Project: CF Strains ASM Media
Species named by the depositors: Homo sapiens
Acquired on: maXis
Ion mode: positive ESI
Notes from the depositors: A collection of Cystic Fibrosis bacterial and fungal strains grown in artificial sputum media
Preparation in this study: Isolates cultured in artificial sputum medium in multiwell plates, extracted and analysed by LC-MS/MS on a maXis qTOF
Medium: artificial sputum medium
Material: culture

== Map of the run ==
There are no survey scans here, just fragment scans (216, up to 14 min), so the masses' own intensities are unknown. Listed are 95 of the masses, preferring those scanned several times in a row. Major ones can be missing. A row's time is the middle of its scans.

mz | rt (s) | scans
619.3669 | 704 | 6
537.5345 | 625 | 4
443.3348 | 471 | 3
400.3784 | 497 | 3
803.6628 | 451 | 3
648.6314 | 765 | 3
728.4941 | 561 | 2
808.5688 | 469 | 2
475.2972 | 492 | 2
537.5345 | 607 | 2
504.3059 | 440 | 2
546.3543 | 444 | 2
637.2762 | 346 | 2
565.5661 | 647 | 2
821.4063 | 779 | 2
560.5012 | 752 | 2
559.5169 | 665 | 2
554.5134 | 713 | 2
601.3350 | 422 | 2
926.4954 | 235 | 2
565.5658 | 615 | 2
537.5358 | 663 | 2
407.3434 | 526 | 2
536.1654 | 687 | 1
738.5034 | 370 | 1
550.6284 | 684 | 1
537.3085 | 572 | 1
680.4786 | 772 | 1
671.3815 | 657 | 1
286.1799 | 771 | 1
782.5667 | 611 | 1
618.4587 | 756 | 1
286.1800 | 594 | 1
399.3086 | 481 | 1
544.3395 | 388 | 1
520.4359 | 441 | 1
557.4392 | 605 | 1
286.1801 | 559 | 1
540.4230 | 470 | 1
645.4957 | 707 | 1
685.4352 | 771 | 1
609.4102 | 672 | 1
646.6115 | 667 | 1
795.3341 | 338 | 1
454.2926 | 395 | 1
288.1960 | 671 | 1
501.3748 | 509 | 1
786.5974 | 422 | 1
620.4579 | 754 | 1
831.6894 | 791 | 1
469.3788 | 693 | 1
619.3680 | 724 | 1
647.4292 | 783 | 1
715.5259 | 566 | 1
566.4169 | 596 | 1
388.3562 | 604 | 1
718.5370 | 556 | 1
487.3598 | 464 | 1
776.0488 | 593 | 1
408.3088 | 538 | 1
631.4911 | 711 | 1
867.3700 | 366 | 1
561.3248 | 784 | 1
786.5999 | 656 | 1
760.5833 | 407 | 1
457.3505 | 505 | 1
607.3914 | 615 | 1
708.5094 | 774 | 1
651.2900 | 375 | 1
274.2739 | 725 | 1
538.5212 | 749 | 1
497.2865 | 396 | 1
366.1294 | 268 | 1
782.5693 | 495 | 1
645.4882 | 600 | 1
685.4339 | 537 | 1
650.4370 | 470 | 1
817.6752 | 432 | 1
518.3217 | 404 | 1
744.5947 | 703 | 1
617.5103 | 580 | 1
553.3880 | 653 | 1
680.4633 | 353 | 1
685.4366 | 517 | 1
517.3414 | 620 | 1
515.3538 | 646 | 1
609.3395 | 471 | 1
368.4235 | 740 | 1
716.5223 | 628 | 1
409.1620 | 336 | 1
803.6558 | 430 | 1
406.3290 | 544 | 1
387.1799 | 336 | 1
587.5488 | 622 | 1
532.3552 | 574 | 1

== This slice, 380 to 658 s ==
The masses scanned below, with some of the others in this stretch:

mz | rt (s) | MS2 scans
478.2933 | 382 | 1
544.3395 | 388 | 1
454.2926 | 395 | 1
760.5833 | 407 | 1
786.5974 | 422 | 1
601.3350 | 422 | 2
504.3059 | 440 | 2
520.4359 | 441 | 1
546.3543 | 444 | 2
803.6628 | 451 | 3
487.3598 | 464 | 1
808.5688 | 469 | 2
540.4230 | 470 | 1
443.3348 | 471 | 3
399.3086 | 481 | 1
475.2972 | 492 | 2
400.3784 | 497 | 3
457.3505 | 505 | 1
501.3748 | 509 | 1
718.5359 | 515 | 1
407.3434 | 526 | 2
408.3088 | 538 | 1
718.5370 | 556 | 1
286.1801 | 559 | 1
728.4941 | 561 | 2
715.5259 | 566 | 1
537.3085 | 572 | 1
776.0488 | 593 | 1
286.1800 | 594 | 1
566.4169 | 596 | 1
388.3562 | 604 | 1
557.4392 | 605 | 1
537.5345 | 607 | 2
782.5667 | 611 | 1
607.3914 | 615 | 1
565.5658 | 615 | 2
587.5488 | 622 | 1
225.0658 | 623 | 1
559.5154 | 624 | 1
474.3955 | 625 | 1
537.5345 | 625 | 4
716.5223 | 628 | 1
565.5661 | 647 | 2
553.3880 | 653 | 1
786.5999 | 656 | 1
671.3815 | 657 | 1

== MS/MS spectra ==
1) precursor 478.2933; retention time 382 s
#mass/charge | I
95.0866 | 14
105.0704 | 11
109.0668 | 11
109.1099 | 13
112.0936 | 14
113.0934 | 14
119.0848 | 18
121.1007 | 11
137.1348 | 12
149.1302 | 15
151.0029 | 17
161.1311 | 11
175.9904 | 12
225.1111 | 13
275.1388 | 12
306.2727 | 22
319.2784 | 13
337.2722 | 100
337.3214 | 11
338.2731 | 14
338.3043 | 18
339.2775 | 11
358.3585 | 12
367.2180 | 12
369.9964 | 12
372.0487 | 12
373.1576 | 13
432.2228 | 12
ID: Level 3: LPE 18:2 | C23H44NO7P | [M+H]+.
Fragment ions: 95.0866 = C7H11+ | 105.0704 = C8H9+ | 119.0848 = C9H11+ | 121.1007 = C9H13+ | 225.1111 = C12H17O4+ | 275.1388 = C13H24O4P+ | 337.2722 = C21H37O3+ loss of C2H8NO4P | 338.3043 = C21H40NO2+ loss of C2H5O5P

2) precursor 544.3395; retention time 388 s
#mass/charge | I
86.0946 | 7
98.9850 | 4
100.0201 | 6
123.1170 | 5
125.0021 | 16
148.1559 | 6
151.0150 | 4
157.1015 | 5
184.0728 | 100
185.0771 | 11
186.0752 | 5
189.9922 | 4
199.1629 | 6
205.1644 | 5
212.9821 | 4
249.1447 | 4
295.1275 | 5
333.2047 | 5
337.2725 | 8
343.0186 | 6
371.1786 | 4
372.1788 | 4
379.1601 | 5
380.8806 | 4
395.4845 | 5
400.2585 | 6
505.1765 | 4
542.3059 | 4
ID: Likely formula C28H50NO7P ([M+H]+, ion C28H51NO7P+).
Fragment ions: 98.9850 = H4O4P+ | 123.1170 = C9H15+ | 157.1015 = C12H13+ | 184.0728 = C5H15NO4P+ | 333.2047 = C20H29O4+ | 337.2725 = C21H37O3+

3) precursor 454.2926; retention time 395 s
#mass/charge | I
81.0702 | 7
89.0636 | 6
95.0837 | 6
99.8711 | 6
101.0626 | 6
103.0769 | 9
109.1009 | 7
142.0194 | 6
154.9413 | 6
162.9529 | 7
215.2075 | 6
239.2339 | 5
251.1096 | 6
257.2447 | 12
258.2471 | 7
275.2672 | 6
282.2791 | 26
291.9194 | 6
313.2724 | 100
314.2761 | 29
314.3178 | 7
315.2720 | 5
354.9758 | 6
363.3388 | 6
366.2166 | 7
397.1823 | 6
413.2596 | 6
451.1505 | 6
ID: Lipid: LPE 16:0 (C21H44NO7P, [M+H]+).
Fragment ions: 81.0702 = C6H9+ | 109.1009 = C8H13+ | 282.2791 = C18H36NO+ loss of C3H9O6P | 313.2724 = C19H37O3+ loss of C2H8NO4P

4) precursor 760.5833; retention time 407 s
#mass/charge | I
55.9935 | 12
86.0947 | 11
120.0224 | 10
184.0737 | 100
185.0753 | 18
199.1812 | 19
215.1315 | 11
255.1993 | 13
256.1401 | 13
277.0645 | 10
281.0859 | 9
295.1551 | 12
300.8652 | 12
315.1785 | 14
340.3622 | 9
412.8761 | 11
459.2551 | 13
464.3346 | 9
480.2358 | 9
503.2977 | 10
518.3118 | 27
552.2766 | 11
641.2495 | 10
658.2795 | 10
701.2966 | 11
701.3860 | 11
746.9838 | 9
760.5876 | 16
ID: phosphatidylcholine; PC 34:1; C42H82NO8P; [M+H]+.
Fragment ions: 184.0737 = C5H15NO4P+ | 295.1551 = C16H23O5+ | 760.5876 = C42H83NO8P+ precursor

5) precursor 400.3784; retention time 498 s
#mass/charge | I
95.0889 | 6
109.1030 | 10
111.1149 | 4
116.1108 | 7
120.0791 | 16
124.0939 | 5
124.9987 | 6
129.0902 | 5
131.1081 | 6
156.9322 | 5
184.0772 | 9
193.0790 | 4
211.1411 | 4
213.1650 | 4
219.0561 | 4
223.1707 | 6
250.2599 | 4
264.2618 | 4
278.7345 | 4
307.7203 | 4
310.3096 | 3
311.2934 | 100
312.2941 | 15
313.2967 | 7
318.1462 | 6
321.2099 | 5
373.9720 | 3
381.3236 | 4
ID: Composition C24H50NO3+; not identified further.
Fragment ions: 129.0902 = C7H13O2+ | 311.2934 = C20H39O2+ loss of C4H11NO

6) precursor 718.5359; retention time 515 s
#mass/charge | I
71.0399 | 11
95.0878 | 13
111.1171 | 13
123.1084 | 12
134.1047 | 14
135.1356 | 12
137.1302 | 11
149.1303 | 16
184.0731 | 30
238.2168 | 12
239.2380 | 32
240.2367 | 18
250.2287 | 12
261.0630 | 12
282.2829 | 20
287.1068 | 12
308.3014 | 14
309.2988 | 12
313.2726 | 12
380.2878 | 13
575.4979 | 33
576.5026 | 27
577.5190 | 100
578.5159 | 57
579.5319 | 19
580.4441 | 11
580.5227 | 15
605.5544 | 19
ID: Composition C39H77NO8P+; not identified further.
Fragment ions: 111.1171 = C8H15+ | 184.0731 = C5H15NO4P+ | 238.2168 = C15H28NO+ | 239.2380 = C16H31O+ | 313.2726 = C19H37O3+ | 577.5190 = C37H69O4+ loss of C2H8NO4P | 578.5159 = C36H68NO4+ loss of C3H9O4P | 579.5319 = C37H71O4+ loss of C2H6NO4P

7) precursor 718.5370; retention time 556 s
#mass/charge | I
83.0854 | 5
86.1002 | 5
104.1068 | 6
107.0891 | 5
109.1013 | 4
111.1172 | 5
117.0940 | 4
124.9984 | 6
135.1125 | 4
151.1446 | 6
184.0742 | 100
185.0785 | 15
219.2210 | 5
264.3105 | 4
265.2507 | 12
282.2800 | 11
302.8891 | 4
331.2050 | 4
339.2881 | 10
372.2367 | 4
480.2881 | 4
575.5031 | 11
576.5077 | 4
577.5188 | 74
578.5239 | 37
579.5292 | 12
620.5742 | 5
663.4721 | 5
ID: Composition C39H77NO8P+; not identified further.
Fragment ions: 83.0854 = C6H11+ | 104.1068 = C5H14NO+ | 109.1013 = C8H13+ | 111.1172 = C8H15+ | 265.2507 = C18H33O+ | 282.2800 = C18H36NO+ | 339.2881 = C21H39O3+ | 575.5031 = C37H67O4+ | 577.5188 = C37H69O4+ loss of C2H8NO4P | 578.5239 = C33H73NO4P+ loss of C6H4O4

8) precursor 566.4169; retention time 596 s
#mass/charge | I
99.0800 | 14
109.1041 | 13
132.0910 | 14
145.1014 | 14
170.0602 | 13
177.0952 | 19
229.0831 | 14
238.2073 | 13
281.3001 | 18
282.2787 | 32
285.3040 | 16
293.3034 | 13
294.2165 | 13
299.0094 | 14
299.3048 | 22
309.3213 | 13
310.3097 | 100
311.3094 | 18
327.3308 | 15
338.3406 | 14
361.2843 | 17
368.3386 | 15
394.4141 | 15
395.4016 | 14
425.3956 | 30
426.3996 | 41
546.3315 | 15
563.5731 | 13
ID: LPE 24:0, C29H60NO7P, [M+H]+; lysophosphatidylethanolamine by its class-specific fragments.
Fragment ions: 99.0800 = C6H11O+ | 145.1014 = C11H13+ | 170.0602 = C11H8NO+ | 229.0831 = C7H18O6P+ | 282.2787 = C18H36NO+ | 310.3097 = C20H40NO+ | 338.3406 = C22H44NO+ | 361.2843 = C20H42O3P+ | 425.3956 = C27H53O3+ loss of C2H8NO4P

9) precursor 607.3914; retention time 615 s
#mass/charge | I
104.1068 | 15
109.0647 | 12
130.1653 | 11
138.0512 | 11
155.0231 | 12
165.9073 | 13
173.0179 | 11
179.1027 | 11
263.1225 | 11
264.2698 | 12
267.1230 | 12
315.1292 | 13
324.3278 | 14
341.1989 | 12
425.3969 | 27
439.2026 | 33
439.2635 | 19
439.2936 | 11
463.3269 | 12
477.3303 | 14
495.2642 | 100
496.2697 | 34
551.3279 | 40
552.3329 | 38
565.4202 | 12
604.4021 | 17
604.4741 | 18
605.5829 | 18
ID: Losses from the precursor: C4H8 to 551.3279. Low-mass fragments fit 104.1068 C5H14NO+. Commonly read as 104.1068 (choline), though other structures fit.

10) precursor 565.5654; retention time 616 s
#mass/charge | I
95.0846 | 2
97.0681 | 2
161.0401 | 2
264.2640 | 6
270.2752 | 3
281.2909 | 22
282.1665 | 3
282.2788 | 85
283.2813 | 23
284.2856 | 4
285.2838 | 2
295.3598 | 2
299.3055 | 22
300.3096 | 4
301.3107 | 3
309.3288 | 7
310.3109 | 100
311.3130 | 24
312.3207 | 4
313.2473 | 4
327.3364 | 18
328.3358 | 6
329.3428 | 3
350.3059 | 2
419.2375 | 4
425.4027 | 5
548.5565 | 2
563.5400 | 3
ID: Likely N-[2-(hexadecanoylamino)ethyl]octadecanamide, CCCCCCCCCCCCCCCCCC(=O)NCCNC(=O)CCCCCCCCCCCCCCC or a close isomer (C36H72N2O2, [M+H]+).
Fragment ions: 282.2788 = C18H36NO+ | 299.3055 = C18H39N2O+ | 309.3288 = C20H41N2+ | 310.3109 = C20H40NO+ | 327.3364 = C20H43N2O+

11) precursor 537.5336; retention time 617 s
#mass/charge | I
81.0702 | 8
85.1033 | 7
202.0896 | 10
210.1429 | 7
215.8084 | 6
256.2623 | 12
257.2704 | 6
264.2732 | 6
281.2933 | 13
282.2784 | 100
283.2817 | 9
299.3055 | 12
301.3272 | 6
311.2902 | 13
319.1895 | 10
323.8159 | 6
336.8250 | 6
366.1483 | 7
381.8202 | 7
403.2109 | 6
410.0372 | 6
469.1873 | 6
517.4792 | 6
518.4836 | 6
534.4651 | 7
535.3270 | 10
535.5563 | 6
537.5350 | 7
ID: Tentative composition C34H69N2O2+.
Fragment ions: 81.0702 = C6H9+ | 256.2623 = C16H34NO+ | 281.2933 = C18H37N2+ | 282.2784 = C18H36NO+ | 299.3055 = C18H39N2O+ | 537.5350 = C34H69N2O2+ precursor
Candidates for C34H68N2O2 [M+H]+, with the chance of each: 0.38 N-[2-(hexadecanoylamino)ethyl]hexadecanamide, CCCCCCCCCCCCCCCC(=O)NCCNC(=O)CCCCCCCCCCCCCCC | 0.62 none of these

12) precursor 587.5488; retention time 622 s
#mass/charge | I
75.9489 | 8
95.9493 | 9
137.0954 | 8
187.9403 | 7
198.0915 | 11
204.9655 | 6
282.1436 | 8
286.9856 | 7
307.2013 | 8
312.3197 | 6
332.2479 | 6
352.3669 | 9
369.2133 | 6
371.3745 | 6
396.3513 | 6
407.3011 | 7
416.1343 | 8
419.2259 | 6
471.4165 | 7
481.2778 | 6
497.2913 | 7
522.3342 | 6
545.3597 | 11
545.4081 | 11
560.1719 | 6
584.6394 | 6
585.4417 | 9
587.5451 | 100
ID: Composition C36H72N2NaO2+; not identified further. This ion alone may not settle the call.

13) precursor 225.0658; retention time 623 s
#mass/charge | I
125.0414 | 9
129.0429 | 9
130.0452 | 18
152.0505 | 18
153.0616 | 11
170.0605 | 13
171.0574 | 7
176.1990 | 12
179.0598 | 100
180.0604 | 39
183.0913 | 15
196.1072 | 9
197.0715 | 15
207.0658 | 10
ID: [M+H]+ of C13H8N2O2; a weak lead is phenazine-1-carboxylic acid, O=C(O)c1cccc2nc3ccccc3nc12 or something close to it.
Fragment ions: 152.0505 = C11H6N+ loss of C2H3NO2 | 170.0605 = C11H8NO+ loss of C2HNO | 179.0598 = C12H7N2+ loss of CH2O2 | 197.0715 = C12H9N2O+ loss of CO
Candidates for C13H8N2O2 [M+H]+, with the chance of each: 0.43 phenazine-1-carboxylic acid, O=C(O)c1cccc2nc3ccccc3nc12 | 0.57 none of these

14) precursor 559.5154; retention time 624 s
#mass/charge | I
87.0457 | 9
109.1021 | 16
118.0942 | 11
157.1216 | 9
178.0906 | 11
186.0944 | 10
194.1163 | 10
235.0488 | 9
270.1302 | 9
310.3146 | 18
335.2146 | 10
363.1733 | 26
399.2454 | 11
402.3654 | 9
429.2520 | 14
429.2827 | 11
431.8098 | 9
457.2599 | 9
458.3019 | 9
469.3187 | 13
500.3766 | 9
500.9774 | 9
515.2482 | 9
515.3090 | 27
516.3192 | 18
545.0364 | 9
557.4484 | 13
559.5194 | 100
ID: Tentative composition C34H68N2NaO2+. This ion alone may not settle the call.

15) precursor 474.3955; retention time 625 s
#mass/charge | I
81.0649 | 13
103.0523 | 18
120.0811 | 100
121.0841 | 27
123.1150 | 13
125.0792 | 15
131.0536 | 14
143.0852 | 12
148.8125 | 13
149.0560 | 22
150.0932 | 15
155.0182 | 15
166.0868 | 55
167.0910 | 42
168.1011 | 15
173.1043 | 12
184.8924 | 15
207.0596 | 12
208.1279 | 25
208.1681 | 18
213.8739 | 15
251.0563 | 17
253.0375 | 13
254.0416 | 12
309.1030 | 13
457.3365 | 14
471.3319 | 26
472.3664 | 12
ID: Likely formula C30H51NO3 ([M+H]+, ion C30H52NO3+). Some main peaks are unassigned, so the spectrum may be mixed.

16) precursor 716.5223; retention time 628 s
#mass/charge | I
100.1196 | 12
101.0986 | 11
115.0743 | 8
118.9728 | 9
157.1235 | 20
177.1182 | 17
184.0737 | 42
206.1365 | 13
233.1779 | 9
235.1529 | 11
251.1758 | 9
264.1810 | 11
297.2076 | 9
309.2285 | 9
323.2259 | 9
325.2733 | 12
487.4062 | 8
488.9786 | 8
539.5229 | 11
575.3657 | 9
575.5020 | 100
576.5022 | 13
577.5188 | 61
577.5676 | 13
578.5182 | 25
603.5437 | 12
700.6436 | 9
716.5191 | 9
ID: Tentative composition C39H75NO8P+.
Fragment ions: 115.0743 = C6H11O2+ | 157.1235 = C9H17O2+ | 184.0737 = C5H15NO4P+ | 235.1529 = C11H23O5+ | 251.1758 = C12H28O3P+ | 264.1810 = C12H26NO5+ | 297.2076 = C17H29O4+ | 325.2733 = C20H37O3+ | 539.5229 = C38H67O+ | 575.5020 = C37H67O4+ loss of C2H8NO4P | 576.5022 = C36H66NO4+ loss of C3H9O4P | 577.5188 = C37H69O4+ loss of C2H6NO4P | 716.5191 = C39H75NO8P+ precursor

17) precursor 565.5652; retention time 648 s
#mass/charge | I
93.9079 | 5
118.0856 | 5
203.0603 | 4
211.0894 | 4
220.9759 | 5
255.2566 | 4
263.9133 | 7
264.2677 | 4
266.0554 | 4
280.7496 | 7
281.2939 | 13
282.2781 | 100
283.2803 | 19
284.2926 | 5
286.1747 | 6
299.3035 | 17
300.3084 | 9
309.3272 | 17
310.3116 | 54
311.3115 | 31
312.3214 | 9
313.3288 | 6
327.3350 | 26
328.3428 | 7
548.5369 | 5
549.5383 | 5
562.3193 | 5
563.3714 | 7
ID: Likely N-[2-(hexadecanoylamino)ethyl]octadecanamide, CCCCCCCCCCCCCCCCCC(=O)NCCNC(=O)CCCCCCCCCCCCCCC or a close isomer (C36H72N2O2, [M+H]+). Class: Fatty Acyls.
Fragment ions: 118.0856 = C5H12NO2+ | 264.2677 = C18H34N+ | 281.2939 = C18H37N2+ | 282.2781 = C18H36NO+ | 284.2926 = C18H38NO+ | 299.3035 = C18H39N2O+ | 309.3272 = C20H41N2+ | 310.3116 = C20H40NO+ | 327.3350 = C20H43N2O+ | 548.5369 = C36H70NO2+ loss of NH3 | 549.5383 = C35H69N2O2+ loss of CH4

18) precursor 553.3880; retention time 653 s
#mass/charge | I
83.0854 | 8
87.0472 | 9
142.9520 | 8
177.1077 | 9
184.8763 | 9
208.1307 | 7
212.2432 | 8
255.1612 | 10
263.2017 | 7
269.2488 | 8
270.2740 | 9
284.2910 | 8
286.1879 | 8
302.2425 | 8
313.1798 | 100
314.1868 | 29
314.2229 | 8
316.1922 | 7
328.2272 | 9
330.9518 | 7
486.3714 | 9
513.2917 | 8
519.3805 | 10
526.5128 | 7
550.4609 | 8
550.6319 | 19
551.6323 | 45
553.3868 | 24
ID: [M+Na]+ of C33H54O5; a weak lead is vitamin e succinate, Cc1c(C)c2c(c(C)c1OC(=O)CCC(=O)O)CCC(C)(CCCC(C)CCCC(C)CCCC(C)C)O2 or something close to it.
Fragment ions: 83.0854 = C6H11+ | 255.1612 = C14H23O4+ | 263.2017 = C17H27O2+ | 269.2488 = C17H33O2+ | 553.3868 = C33H54NaO5+ precursor

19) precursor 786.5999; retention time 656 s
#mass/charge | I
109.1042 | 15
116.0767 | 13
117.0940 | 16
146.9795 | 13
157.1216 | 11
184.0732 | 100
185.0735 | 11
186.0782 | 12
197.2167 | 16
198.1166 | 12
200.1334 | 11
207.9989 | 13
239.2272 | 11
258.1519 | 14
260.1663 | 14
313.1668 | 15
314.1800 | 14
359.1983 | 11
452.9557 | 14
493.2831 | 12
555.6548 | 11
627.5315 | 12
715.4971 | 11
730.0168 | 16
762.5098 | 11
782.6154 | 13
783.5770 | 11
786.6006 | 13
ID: Tentative composition C44H85NO8P+.

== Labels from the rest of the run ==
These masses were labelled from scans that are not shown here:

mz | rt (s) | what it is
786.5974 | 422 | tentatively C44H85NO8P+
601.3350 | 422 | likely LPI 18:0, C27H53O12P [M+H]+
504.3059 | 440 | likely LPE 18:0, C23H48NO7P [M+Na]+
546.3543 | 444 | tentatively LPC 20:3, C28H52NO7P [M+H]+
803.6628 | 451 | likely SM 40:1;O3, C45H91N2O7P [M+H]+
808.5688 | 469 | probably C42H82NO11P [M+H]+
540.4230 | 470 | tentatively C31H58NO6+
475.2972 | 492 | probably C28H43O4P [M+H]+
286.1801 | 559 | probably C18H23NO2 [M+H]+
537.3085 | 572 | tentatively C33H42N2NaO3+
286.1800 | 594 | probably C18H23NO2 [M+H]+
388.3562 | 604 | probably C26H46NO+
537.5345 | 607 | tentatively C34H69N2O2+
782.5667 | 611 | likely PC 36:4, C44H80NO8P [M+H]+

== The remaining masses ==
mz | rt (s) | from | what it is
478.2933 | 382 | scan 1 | LPE 18:2, C23H44NO7P [M+H]+
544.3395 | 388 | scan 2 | probably C28H50NO7P [M+H]+
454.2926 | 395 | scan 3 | LPE 16:0, C21H44NO7P [M+H]+
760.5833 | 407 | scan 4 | PC 34:1, C42H82NO8P [M+H]+
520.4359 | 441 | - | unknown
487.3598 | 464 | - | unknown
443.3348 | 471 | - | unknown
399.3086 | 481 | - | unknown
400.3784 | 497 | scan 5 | C24H50NO3+
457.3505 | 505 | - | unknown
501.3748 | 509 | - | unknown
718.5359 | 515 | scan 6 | C39H77NO8P+
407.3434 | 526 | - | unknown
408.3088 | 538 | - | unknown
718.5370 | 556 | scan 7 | C39H77NO8P+
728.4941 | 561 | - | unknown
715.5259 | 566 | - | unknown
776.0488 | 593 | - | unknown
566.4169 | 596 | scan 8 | LPE 24:0, C29H60NO7P [M+H]+
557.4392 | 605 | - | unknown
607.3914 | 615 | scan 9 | unknown
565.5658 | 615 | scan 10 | likely N-[2-(hexadecanoylamino)ethyl]octadecanamide or an isomer, C36H72N2O2 [M+H]+, usually a lab contaminant
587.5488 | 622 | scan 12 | probably C36H72N2NaO2+
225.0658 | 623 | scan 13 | tentatively phenazine-1-carboxylic acid or an isomer, C13H8N2O2 [M+H]+
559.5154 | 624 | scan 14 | tentatively C34H68N2NaO2+
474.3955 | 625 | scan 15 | probably C30H51NO3 [M+H]+ (the spectrum may be mixed)
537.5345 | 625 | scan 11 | tentatively C34H69N2O2+
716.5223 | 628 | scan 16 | tentatively C39H75NO8P+
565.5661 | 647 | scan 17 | likely N-[2-(hexadecanoylamino)ethyl]octadecanamide or an isomer, C36H72N2O2 [M+H]+, usually a lab contaminant
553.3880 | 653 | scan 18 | tentatively vitamin e succinate or an isomer, C33H54O5 [M+Na]+
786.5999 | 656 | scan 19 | tentatively C44H85NO8P+
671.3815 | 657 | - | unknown